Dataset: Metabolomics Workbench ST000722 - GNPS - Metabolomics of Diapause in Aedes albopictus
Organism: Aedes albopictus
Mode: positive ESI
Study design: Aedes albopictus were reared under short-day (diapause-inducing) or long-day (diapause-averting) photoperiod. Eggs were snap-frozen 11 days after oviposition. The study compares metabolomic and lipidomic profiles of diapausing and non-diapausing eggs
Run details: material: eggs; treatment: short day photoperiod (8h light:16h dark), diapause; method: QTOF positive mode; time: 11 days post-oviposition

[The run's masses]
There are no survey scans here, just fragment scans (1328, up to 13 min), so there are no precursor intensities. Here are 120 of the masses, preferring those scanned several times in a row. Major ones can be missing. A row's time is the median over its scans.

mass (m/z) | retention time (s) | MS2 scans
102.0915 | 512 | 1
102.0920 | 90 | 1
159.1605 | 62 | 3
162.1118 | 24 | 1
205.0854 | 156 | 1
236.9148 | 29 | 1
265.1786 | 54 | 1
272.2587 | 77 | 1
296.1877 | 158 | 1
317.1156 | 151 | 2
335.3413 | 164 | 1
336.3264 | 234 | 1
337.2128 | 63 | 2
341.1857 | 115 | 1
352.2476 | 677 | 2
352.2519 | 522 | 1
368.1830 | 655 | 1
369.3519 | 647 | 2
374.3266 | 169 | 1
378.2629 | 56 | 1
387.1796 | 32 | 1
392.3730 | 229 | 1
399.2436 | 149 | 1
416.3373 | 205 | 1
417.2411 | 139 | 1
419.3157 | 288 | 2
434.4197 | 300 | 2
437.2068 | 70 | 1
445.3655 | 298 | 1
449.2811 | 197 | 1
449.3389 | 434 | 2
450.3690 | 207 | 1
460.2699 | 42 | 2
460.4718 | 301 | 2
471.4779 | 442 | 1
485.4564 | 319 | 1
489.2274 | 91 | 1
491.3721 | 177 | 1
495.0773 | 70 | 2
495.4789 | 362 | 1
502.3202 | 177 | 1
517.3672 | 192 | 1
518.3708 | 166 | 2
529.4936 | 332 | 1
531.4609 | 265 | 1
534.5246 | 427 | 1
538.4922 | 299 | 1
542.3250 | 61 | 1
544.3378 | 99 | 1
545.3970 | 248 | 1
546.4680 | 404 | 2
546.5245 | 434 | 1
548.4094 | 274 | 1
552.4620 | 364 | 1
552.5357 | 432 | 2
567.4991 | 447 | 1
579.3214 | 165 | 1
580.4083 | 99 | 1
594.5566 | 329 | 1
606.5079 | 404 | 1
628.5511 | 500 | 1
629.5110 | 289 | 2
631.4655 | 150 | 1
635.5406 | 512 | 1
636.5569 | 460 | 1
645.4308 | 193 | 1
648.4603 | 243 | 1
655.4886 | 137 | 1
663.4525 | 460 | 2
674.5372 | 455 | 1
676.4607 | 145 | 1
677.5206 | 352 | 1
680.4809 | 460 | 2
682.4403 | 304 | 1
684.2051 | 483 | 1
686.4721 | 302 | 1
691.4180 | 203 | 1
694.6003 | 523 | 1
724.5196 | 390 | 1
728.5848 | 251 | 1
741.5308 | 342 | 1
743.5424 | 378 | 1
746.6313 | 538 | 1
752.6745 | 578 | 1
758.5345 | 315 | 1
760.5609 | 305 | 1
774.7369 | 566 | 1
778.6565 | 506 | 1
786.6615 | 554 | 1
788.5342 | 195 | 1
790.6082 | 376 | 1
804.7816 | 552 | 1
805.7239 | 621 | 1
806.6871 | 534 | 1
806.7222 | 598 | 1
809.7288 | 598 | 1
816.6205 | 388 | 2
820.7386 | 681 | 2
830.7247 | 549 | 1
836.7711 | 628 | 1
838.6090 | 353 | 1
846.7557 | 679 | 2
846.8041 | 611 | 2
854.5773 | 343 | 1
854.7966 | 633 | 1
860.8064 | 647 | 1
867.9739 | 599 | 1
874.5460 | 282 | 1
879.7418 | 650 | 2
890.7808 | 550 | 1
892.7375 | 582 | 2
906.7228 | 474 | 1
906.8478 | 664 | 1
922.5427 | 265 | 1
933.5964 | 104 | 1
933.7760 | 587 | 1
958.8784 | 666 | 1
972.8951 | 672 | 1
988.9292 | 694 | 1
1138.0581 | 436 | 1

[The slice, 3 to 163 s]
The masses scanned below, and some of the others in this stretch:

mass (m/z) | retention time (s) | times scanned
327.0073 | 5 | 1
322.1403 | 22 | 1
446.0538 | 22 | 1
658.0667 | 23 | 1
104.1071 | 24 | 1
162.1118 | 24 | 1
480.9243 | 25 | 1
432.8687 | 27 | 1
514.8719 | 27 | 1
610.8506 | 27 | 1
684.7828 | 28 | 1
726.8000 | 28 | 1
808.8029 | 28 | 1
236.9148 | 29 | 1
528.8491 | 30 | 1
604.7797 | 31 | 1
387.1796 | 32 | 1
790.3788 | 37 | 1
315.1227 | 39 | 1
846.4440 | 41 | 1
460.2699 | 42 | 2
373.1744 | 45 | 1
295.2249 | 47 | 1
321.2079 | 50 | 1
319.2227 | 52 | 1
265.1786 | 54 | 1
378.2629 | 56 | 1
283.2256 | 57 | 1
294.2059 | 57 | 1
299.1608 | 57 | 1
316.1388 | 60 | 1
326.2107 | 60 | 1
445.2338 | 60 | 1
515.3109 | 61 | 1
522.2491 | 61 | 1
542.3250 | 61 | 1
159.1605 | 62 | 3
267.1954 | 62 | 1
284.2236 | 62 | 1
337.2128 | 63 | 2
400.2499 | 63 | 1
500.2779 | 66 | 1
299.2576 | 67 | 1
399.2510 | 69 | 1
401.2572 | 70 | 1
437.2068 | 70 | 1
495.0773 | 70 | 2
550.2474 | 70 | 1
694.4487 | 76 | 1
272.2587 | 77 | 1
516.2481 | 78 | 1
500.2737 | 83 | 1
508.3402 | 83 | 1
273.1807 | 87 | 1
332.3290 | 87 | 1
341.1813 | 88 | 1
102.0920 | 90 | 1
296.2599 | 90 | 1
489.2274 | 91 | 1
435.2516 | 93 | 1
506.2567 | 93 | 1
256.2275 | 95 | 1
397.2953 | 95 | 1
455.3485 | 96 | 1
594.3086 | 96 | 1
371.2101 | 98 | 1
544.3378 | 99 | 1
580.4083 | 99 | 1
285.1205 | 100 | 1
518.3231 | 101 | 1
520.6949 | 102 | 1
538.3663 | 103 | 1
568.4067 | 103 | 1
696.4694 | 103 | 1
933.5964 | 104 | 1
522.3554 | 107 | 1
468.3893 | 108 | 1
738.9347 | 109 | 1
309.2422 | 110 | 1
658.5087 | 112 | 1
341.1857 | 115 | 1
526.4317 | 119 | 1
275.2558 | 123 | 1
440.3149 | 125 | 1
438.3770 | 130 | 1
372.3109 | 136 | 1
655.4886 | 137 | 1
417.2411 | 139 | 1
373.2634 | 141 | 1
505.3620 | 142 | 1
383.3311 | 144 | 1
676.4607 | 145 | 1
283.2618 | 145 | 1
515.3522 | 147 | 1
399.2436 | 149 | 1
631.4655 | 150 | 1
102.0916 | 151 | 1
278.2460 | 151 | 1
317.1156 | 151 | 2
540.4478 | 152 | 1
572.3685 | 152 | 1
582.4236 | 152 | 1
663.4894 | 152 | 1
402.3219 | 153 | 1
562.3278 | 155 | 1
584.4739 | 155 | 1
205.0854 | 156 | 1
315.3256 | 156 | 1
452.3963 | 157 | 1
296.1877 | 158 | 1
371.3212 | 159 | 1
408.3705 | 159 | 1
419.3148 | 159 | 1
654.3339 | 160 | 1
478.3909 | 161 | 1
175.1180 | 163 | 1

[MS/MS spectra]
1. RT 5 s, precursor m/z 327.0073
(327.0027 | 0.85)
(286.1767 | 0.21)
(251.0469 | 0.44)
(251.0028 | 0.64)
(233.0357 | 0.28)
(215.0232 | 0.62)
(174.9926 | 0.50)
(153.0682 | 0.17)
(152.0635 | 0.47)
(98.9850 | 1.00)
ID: Ion formula probably C9H19Cl3O4P+. This spectrum alone may not be enough to confirm it.

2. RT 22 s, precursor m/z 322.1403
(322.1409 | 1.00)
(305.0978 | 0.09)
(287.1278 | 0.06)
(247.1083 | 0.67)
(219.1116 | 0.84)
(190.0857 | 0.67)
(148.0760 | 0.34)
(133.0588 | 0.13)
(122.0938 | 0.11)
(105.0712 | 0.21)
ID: C15H20N3O5+; most likely C15H19N3O5 as [M+H]+. No structure assigned. Confidence 0.90.
Fragment ions:
  m/z 148.0760 C9H10NO+
  m/z 190.0857 C11H12NO2+
  m/z 219.1116 C12H15N2O2+
  m/z 247.1083 C13H15N2O3+ (C2H5NO2 lost)
  m/z 322.1409 precursor

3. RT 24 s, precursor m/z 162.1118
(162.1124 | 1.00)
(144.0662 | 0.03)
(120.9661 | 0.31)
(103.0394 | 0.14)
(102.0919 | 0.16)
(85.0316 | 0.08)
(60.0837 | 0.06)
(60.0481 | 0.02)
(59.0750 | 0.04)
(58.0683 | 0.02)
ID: Composition C7H16NO3+; not identified further.

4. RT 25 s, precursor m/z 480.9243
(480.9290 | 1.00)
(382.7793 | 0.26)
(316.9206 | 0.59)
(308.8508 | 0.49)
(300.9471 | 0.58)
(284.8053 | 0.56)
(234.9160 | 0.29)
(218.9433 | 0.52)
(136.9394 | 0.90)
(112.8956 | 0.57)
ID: Likely inorganic or metal-containing ion. Confidence 0.80.

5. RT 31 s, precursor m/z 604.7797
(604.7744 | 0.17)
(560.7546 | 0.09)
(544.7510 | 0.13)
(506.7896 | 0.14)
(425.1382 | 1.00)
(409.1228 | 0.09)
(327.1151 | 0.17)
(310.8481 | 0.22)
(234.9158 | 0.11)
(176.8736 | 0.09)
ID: Likely inorganic or metal-containing ion. Confidence 0.65.

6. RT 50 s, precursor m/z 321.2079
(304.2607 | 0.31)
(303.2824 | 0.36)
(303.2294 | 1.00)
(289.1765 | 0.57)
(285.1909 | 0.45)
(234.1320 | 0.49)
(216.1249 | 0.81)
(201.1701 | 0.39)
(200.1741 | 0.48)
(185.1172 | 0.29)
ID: No confident match or formula.

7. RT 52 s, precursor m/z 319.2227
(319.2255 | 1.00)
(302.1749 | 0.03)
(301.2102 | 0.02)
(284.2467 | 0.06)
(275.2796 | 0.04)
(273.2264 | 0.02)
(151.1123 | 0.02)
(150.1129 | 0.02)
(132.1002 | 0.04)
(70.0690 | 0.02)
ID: Mass differences fit H2O to 301.2102. By mass alone: 150.1129 C6H16NO3+.

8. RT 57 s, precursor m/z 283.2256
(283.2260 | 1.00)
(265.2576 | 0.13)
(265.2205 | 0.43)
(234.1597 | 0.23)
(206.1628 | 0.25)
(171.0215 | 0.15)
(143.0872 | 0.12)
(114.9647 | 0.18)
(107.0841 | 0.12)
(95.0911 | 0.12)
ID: No confident match or formula.

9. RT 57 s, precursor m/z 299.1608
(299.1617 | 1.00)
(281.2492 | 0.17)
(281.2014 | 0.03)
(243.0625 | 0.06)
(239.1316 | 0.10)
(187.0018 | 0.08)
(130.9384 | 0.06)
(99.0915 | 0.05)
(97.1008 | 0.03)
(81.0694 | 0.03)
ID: Ion formula probably C17H24NaO3+. Another ion of the same compound would help confirm this.

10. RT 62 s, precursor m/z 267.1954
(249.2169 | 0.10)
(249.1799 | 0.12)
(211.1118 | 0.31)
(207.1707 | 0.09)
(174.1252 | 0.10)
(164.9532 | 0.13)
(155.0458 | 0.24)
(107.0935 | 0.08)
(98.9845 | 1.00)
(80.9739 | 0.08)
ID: Composition C16H27O3+; not identified further. Another ion of the same compound would help confirm this. Much of the strong signal is not assigned to this ion.

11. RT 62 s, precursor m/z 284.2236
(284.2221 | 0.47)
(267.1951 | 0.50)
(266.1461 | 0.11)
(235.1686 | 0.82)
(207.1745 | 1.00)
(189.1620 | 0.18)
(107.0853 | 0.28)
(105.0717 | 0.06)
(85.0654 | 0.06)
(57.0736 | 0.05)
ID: Tentatively Juvabione, COC(=O)C1=CCC(C(C)CC(=O)CC(C)C)CC1 (C16H26O3, [M+NH4]+). Confidence 0.51.
Fragment ions:
  m/z 85.0654 C5H9O+
  m/z 107.0853 C8H11+
  m/z 207.1745 C14H23O+ (C2H7NO2 lost)
  m/z 235.1686 C15H23O2+
  m/z 267.1951 C16H27O3+ (NH3 lost)
  m/z 284.2221 precursor
Possible structures for C16H26O3 [M+NH4]+ (probability):
  Juvabione, COC(=O)C1=CCC(C(C)CC(=O)CC(C)C)CC1, p=0.51
  something else, p=0.49

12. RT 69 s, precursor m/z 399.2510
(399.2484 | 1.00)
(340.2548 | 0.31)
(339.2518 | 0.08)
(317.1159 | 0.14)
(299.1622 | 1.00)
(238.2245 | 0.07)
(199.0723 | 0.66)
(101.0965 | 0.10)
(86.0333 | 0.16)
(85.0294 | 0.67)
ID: Best structure, with high confidence: Tri(butoxyethyl)phosphate, CCCCOCCOP(=O)(OCCOCCCC)OCCOCCCC (C18H39O7P, [M+H]+). Confidence 0.95. Class: Organic phosphoric acids and derivatives.
Fragment ions:
  m/z 101.0965 C6H13O+
  m/z 199.0723 C6H16O5P+
  m/z 299.1622 C12H28O6P+
  m/z 399.2484 precursor
Possible structures for C18H39O7P [M+H]+ (probability):
  Tri(butoxyethyl)phosphate, CCCCOCCOP(=O)(OCCOCCCC)OCCOCCCC, p=0.95
  something else, p=0.05

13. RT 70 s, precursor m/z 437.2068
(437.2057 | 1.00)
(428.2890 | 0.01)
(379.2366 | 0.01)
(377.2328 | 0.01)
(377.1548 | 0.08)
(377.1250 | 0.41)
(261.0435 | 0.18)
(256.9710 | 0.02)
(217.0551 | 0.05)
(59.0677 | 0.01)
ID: Appears at about the same time as scan 12, and the two masses fit one molecule, C18H39O7P, as [M+H]+ there and [M+K]+ here. That would make the ion C18H39KO7P+.

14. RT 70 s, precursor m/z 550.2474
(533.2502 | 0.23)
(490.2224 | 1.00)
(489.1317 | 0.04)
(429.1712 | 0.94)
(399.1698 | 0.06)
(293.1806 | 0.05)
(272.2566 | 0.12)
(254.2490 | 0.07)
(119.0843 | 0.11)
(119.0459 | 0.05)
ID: Candidate ion formulas, none certain: C28H40NO8S+, score 0.09.

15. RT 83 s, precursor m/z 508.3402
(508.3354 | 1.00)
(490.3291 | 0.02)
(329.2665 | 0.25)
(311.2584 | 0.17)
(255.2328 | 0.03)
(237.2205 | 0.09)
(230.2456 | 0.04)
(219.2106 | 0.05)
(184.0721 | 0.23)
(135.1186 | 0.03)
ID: Ion formula probably C25H51NO7P+. Confidence 0.71. Class: Glycerophospholipids.
Fragment ions:
  m/z 184.0721 C5H15NO4P+
  m/z 219.2106 C16H27+
  m/z 237.2205 C16H29O+
  m/z 255.2328 C16H31O2+
  m/z 311.2584 C19H35O3+
  m/z 329.2665 C19H37O4+
  m/z 490.3291 C25H49NO6P+ (H2O lost)
  m/z 508.3354 precursor

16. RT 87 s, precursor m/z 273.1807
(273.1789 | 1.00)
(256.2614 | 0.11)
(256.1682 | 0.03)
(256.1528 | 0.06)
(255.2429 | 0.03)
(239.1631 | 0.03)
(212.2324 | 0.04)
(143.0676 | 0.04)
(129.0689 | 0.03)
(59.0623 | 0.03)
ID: Mass differences fit NH3 to 256.1528.

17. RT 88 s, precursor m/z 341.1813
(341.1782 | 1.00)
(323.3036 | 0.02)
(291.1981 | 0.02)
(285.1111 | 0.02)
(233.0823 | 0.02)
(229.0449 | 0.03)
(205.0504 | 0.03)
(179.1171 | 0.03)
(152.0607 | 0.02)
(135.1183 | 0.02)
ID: Unassigned.

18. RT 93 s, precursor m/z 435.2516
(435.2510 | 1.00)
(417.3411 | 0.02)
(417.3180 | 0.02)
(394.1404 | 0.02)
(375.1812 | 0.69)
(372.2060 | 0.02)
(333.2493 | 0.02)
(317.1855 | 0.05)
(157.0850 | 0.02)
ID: Ion formula probably C23H40KO5+. Another ion of the same compound would help confirm this.

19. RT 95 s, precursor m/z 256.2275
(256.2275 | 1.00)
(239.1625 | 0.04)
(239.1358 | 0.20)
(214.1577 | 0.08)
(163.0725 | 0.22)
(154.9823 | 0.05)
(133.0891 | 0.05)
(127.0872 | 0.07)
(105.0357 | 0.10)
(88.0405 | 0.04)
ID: Not annotated.

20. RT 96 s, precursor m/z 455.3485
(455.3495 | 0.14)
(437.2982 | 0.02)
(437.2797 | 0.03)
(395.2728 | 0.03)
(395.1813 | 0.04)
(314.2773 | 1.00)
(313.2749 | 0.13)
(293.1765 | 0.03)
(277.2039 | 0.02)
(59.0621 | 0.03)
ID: Ion formula probably C25H47N2O5+. Another ion of the same compound would help confirm this.

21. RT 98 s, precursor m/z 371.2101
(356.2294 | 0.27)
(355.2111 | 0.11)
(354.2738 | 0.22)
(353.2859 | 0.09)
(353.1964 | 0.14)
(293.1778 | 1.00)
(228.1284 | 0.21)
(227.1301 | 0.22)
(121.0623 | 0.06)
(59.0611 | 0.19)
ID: Candidate ion formulas, none certain: C18H32N2O4P+, score 0.57. Top candidate: [M+H]+ of C18H31N2O4P. Assuming C18H32N2O4P+: assigned ions: 353.1964 C18H30N2O3P+, 59.0611 C2H7N2+.

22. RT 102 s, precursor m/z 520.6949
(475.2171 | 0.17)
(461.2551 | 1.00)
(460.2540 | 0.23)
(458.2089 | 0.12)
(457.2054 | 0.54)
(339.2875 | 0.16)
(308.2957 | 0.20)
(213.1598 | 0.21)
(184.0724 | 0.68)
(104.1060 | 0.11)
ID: By mass alone: 104.1060 C5H14NO+.

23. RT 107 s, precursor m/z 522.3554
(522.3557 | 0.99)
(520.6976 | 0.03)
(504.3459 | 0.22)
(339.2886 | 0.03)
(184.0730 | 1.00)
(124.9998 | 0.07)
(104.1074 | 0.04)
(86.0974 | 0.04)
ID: [M+H]+ of LPC 18:1, C26H52NO7P (rule-based lipid annotation).
Fragment ions:
  m/z 104.1074 C5H14NO+
  m/z 124.9998 C2H6O4P+
  m/z 184.0730 C5H15NO4P+
  m/z 504.3459 C26H51NO6P+ (H2O lost)
  m/z 522.3557 precursor

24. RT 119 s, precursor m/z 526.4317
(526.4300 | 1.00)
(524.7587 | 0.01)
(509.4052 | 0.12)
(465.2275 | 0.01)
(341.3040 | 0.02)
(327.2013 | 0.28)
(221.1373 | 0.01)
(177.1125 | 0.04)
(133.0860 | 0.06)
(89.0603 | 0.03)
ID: C27H60NO8+; most likely C27H56O8 as [M+NH4]+. No structure assigned. Confidence 0.90. Class: Organooxygen compounds.
Fragment ions:
  m/z 327.2013 C14H31O8+
  m/z 509.4052 C27H57O8+ (NH3 lost)
  m/z 526.4300 precursor

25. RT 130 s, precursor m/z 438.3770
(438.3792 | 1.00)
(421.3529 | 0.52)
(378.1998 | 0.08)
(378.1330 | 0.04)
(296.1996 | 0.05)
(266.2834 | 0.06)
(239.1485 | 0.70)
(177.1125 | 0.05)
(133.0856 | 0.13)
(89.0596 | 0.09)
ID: C23H52NO6+; most likely C23H48O6 as [M+NH4]+. No structure assigned. Confidence 0.97.
Fragment ions:
  m/z 239.1485 C10H23O6+
  m/z 421.3529 C23H49O6+ (NH3 lost)
  m/z 438.3792 precursor
Possible structures for C23H48O6 [M+NH4]+ (probability):
  2-[2-[2-[2-(2-tridecoxyethoxy)ethoxy]ethoxy]ethoxy]ethanol, CCCCCCCCCCCCCOCCOCCOCCOCCOCCO, p=0.20
  CCCCCCCCCCCC(C)OCCOCCOCCOCCOCCO (in silico), p=0.08
  CC(C)CC(C)CCCC(C)CCOCCOCCOCCOCCOCCO, p=0.03
  something else, p=0.69

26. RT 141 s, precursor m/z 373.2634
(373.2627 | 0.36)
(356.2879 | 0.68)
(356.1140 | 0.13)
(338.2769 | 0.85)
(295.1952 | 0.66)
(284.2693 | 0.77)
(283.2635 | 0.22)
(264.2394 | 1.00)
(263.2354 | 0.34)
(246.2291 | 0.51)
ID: Unassigned.

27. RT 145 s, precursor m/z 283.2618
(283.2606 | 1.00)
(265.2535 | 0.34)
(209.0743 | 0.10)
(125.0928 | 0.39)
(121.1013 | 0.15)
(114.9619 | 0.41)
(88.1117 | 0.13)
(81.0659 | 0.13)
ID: No annotation.

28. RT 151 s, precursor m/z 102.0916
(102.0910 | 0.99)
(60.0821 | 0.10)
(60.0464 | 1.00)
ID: Ion formula probably C5H12NO+.

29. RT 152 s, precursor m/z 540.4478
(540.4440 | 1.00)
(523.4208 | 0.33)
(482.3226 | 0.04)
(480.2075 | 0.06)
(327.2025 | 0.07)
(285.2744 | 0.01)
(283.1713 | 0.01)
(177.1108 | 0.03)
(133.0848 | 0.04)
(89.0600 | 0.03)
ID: C28H62NO8+; most likely C28H58O8 as [M+NH4]+. No structure assigned. This scan alone may not settle the call. Confidence 0.77.
Fragment ions:
  m/z 327.2025 C14H31O8+
  m/z 523.4208 C28H59O8+ (NH3 lost)
  m/z 540.4440 precursor
Possible structures for C28H58O8 [M+NH4]+ (probability):
  CCCCCCCCCCCCCCOCCOCCOCCOCCOCCOCCOCCO, p=0.19
  CCCCCCCCCCCCC(C)OCCOCCOCCOCCOCCOCCOCCO (in silico), p=0.04
  something else, p=0.77

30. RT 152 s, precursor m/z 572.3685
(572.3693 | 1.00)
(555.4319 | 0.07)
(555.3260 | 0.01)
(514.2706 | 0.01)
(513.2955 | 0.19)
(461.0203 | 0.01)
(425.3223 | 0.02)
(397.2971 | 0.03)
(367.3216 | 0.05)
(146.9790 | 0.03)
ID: C28H56NNaO7P+; most likely C28H56NO7P as [M+Na]+. No structure assigned. This scan alone may not settle the call. Confidence 0.81.
Fragment ions:
  m/z 367.3216 C23H43O3+
  m/z 513.2955 C25H47NaO7P+ (C3H9N lost)
  m/z 572.3693 precursor

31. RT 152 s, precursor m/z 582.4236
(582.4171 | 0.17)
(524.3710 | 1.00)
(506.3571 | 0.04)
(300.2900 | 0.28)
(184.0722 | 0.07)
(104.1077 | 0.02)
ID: Not annotated.

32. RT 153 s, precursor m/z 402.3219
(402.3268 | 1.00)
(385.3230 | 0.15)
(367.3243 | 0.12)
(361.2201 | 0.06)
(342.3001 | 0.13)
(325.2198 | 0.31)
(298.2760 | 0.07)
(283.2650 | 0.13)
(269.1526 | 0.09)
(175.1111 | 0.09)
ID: Mass differences fit C2H4O2 to 342.3001.

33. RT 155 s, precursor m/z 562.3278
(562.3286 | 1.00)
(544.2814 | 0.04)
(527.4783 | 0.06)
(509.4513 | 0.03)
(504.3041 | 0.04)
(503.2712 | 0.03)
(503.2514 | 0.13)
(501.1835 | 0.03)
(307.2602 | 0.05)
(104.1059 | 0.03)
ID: Mass differences fit C3H9N to 503.2514. By mass alone: 104.1059 C5H14NO+.

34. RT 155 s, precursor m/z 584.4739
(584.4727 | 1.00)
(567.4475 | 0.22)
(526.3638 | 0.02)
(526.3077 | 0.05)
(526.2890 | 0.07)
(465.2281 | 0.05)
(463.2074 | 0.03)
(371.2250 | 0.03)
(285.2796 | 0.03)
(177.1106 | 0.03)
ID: Ion formula probably C30H66NO9+.

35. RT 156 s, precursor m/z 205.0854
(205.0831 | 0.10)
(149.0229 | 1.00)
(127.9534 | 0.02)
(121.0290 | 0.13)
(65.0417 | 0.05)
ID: [M+H-H2O]+ of C12H14O4; probably Monobutyl phthalate, CCCCOC(=O)c1ccccc1C(=O)O or a near isomer. Confidence 0.86. Class: Benzene and substituted derivatives.
Fragment ions:
  m/z 121.0290 C7H5O2+ (C5H8O lost)
  m/z 149.0229 C8H5O3+ (C4H8 lost)
  m/z 205.0831 precursor
Possible structures for C12H14O4 [M+H-H2O]+ (probability):
  Monobutyl phthalate, CCCCOC(=O)c1ccccc1C(=O)O, p=0.41
  something else, p=0.59

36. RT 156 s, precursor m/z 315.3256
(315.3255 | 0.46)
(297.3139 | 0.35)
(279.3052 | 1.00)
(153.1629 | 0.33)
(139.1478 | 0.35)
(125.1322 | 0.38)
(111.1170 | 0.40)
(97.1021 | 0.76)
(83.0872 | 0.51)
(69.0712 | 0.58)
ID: Mass differences fit H2O to 297.3139. By mass alone: 111.1170 C8H15+.

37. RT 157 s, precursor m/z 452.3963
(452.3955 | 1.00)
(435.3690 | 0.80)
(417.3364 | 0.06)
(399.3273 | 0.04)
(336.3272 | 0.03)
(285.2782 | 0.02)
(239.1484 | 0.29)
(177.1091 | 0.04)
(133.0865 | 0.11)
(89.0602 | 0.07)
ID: [M+NH4]+ of C24H50O6; a weak lead is CCCCCCCCCCCCCCOCCOCCOCCOCCOCCO or something close to it. Confidence 0.63. Class: Organooxygen compounds.
Fragment ions:
  m/z 239.1484 C10H23O6+
  m/z 435.3690 C24H51O6+ (NH3 lost)
  m/z 452.3955 precursor

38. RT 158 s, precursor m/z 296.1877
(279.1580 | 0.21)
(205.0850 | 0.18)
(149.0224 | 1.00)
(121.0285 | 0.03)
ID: [M+NH4]+ of C16H22O4; probably Dibutyl phthalate, CCCCOC(=O)c1ccccc1C(=O)OCCCC or a near isomer. Confidence 0.90. Class: Benzene and substituted derivatives.
Fragment ions:
  m/z 149.0224 C8H5O3+
  m/z 279.1580 C16H23O4+ (NH3 lost)
Possible structures for C16H22O4 [M+NH4]+ (probability):
  Dibutyl phthalate, CCCCOC(=O)c1ccccc1C(=O)OCCCC, p=0.45
  Diisobutyl phthalate, CC(C)COC(=O)c1ccccc1C(=O)OCC(C)C, p=0.03
  something else, p=0.52

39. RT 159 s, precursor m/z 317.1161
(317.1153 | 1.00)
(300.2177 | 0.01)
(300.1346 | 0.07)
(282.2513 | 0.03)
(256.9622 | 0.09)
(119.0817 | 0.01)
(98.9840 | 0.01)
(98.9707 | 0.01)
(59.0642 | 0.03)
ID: Ion formula probably C16H22KO4+. Another ion of the same compound would help confirm this.

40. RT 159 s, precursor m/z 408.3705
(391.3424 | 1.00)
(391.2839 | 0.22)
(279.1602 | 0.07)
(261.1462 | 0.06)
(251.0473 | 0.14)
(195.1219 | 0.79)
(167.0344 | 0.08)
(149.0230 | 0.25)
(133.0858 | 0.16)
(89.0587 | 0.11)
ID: Mass differences fit NH3 to 391.3424. By mass alone: 89.0587 C4H9O2+.

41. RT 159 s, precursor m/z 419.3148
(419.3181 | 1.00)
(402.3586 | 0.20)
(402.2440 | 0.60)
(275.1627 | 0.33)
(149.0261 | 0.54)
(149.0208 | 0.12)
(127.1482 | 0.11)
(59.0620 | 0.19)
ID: Ion formula probably C26H43O4+.

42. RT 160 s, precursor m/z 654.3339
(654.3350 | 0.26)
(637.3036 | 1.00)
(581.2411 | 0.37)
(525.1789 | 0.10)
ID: Tentatively CC(C)(C)c1ccc(OP2(=O)OCC3(CO2)COP(=O)(Oc2ccc(C(C)(C)C)cc2C(C)(C)C)OC3)c(C(C)(C)C)c1 (C33H50O8P2, [M+NH4]+). Confidence 0.63.
Fragment ions:
  m/z 525.1789 C25H35O8P2+
  m/z 581.2411 C29H43O8P2+ (C4H11N lost)
  m/z 637.3036 C33H51O8P2+ (NH3 lost)
  m/z 654.3350 precursor
Possible structures for C33H50O8P2 [M+NH4]+ (probability):
  CC(C)(C)c1ccc(OP2(=O)OCC3(CO2)COP(=O)(Oc2ccc(C(C)(C)C)cc2C(C)(C)C)OC3)c(C(C)(C)C)c1, p=0.63
  something else, p=0.37

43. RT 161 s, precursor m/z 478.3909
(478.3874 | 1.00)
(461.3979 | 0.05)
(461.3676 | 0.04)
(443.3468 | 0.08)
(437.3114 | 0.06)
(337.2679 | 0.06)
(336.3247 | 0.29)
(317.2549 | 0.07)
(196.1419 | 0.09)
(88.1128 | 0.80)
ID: Candidate ion formulas, none certain: C29H52NO4+, score 0.59. Assuming C29H52NO4+: assigned ions: 336.3247 C22H42NO+, 88.1128 C5H14N+.

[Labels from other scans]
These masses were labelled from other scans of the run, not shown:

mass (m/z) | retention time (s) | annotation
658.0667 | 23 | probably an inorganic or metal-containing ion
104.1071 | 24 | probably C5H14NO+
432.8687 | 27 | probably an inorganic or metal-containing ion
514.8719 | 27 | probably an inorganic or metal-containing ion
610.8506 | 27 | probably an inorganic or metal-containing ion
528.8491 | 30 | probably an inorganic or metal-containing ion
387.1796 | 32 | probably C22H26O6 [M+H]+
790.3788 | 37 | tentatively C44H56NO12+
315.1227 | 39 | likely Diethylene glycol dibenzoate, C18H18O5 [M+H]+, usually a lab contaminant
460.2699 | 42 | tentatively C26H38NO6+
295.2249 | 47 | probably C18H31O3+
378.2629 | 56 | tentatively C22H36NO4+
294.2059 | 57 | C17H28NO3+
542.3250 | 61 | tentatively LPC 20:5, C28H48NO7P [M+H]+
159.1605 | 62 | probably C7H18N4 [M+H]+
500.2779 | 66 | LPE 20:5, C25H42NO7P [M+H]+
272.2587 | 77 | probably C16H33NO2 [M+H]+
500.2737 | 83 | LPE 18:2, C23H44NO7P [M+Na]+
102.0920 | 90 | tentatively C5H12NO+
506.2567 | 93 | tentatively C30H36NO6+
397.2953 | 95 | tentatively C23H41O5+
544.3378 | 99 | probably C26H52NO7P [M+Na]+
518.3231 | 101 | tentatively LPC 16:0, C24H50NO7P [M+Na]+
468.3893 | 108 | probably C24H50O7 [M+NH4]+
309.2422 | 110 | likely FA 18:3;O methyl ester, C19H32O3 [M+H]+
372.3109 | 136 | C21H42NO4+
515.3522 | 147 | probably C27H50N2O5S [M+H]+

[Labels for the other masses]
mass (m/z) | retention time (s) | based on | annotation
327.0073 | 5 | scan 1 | tentatively C9H19Cl3O4P+
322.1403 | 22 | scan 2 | probably C15H19N3O5 [M+H]+
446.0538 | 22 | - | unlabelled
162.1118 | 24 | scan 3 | probably C7H16NO3+
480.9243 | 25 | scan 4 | probably an inorganic or metal-containing ion
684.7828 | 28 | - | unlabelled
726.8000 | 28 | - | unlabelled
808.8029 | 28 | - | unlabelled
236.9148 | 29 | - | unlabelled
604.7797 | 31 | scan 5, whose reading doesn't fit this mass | unlabelled
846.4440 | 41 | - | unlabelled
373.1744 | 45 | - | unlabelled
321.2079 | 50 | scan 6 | unlabelled
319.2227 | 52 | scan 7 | unlabelled
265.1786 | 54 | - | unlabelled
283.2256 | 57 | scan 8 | unlabelled
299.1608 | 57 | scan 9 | tentatively C17H24NaO3+
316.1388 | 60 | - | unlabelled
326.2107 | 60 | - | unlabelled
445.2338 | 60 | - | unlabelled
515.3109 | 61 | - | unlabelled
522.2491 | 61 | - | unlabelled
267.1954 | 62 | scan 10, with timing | probably [M+H]+ of the molecule that gives 284.2236 (tentatively Juvabione)
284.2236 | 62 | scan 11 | tentatively Juvabione, C16H26O3 [M+NH4]+
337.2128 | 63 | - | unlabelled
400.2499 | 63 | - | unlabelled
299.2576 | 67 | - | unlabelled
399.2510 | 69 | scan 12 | Tri(butoxyethyl)phosphate, C18H39O7P [M+H]+, usually a lab contaminant
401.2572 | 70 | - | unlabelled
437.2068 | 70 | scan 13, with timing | probably [M+K]+ of the molecule that gives 399.2510 (Tri(butoxyethyl)phosphate), usually a lab contaminant
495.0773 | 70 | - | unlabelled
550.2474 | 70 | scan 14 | unlabelled
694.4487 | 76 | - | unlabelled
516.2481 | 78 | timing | probably [M+K]+ of the molecule that gives 500.2737 (LPE 18:2)
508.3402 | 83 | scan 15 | tentatively C25H51NO7P+
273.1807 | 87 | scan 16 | unlabelled
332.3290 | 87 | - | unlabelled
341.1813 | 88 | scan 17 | unlabelled
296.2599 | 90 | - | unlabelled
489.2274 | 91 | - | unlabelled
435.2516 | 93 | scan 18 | tentatively C23H40KO5+
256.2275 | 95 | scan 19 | unlabelled
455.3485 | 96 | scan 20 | tentatively C25H47N2O5+
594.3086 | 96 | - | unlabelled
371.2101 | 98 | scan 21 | unlabelled
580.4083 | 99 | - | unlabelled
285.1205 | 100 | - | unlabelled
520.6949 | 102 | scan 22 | unlabelled
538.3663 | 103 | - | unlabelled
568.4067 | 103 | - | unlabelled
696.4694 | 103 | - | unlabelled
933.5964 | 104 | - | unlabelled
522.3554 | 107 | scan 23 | LPC 18:1, C26H52NO7P [M+H]+
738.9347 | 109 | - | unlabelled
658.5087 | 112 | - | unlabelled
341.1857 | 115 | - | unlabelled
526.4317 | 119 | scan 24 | probably C27H56O8 [M+NH4]+
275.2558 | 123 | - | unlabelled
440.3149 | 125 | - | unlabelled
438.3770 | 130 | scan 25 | probably C23H48O6 [M+NH4]+
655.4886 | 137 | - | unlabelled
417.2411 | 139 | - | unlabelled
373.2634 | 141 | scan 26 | unlabelled
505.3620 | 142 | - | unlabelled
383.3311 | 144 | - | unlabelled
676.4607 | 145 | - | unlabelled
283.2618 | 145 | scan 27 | unlabelled
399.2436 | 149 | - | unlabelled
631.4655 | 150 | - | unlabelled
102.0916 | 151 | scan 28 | tentatively C5H12NO+
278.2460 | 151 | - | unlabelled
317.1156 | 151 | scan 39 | tentatively C16H22KO4+
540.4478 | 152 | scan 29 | probably C28H58O8 [M+NH4]+, in a PEG-type series, so probably a contaminant
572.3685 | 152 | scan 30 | probably C28H56NO7P [M+Na]+
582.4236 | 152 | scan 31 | unlabelled
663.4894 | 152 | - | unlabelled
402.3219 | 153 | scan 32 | unlabelled
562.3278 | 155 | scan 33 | unlabelled
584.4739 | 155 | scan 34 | tentatively C30H66NO9+, in a PEG-type series, so probably a contaminant
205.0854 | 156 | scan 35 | likely Monobutyl phthalate or an isomer, C12H14O4 [M+H-H2O]+, usually a lab contaminant
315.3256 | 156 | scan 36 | unlabelled
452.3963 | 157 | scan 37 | tentatively CCCCCCCCCCCCCCOCCOCCOCCOCCOCCO or an isomer, C24H50O6 [M+NH4]+, usually a lab contaminant
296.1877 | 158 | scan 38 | likely Dibutyl phthalate or an isomer, C16H22O4 [M+NH4]+, usually a lab contaminant
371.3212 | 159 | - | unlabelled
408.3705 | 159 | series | probably an ethoxylated polymer, one of a series with steps of C2H4O
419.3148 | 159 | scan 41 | tentatively C26H43O4+
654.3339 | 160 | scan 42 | tentatively CC(C)(C)c1ccc(OP2(=O)OCC3(CO2)COP(=O)(Oc2ccc(C(C)(C)C)cc2C(C)(C)C)OC3)c(C(C)(C)C)c1, C33H50O8P2 [M+NH4]+, usually a lab contaminant
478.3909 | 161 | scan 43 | unlabelled
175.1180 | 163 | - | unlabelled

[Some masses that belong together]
- At 62 s, 2 masses probably come from one molecule, tentatively Juvabione (C16H26O3): 284.2236 [M+NH4]+ and 267.1954 [M+H]+.
- At 69 s, 2 masses probably come from one molecule, Tri(butoxyethyl)phosphate (C18H39O7P), usually a lab contaminant: 399.2510 [M+H]+ and 437.2068 [M+K]+.
- At 83 s, 2 masses probably come from one molecule, LPE 18:2 (C23H44NO7P): 500.2737 [M+Na]+ and 516.2481 [M+K]+.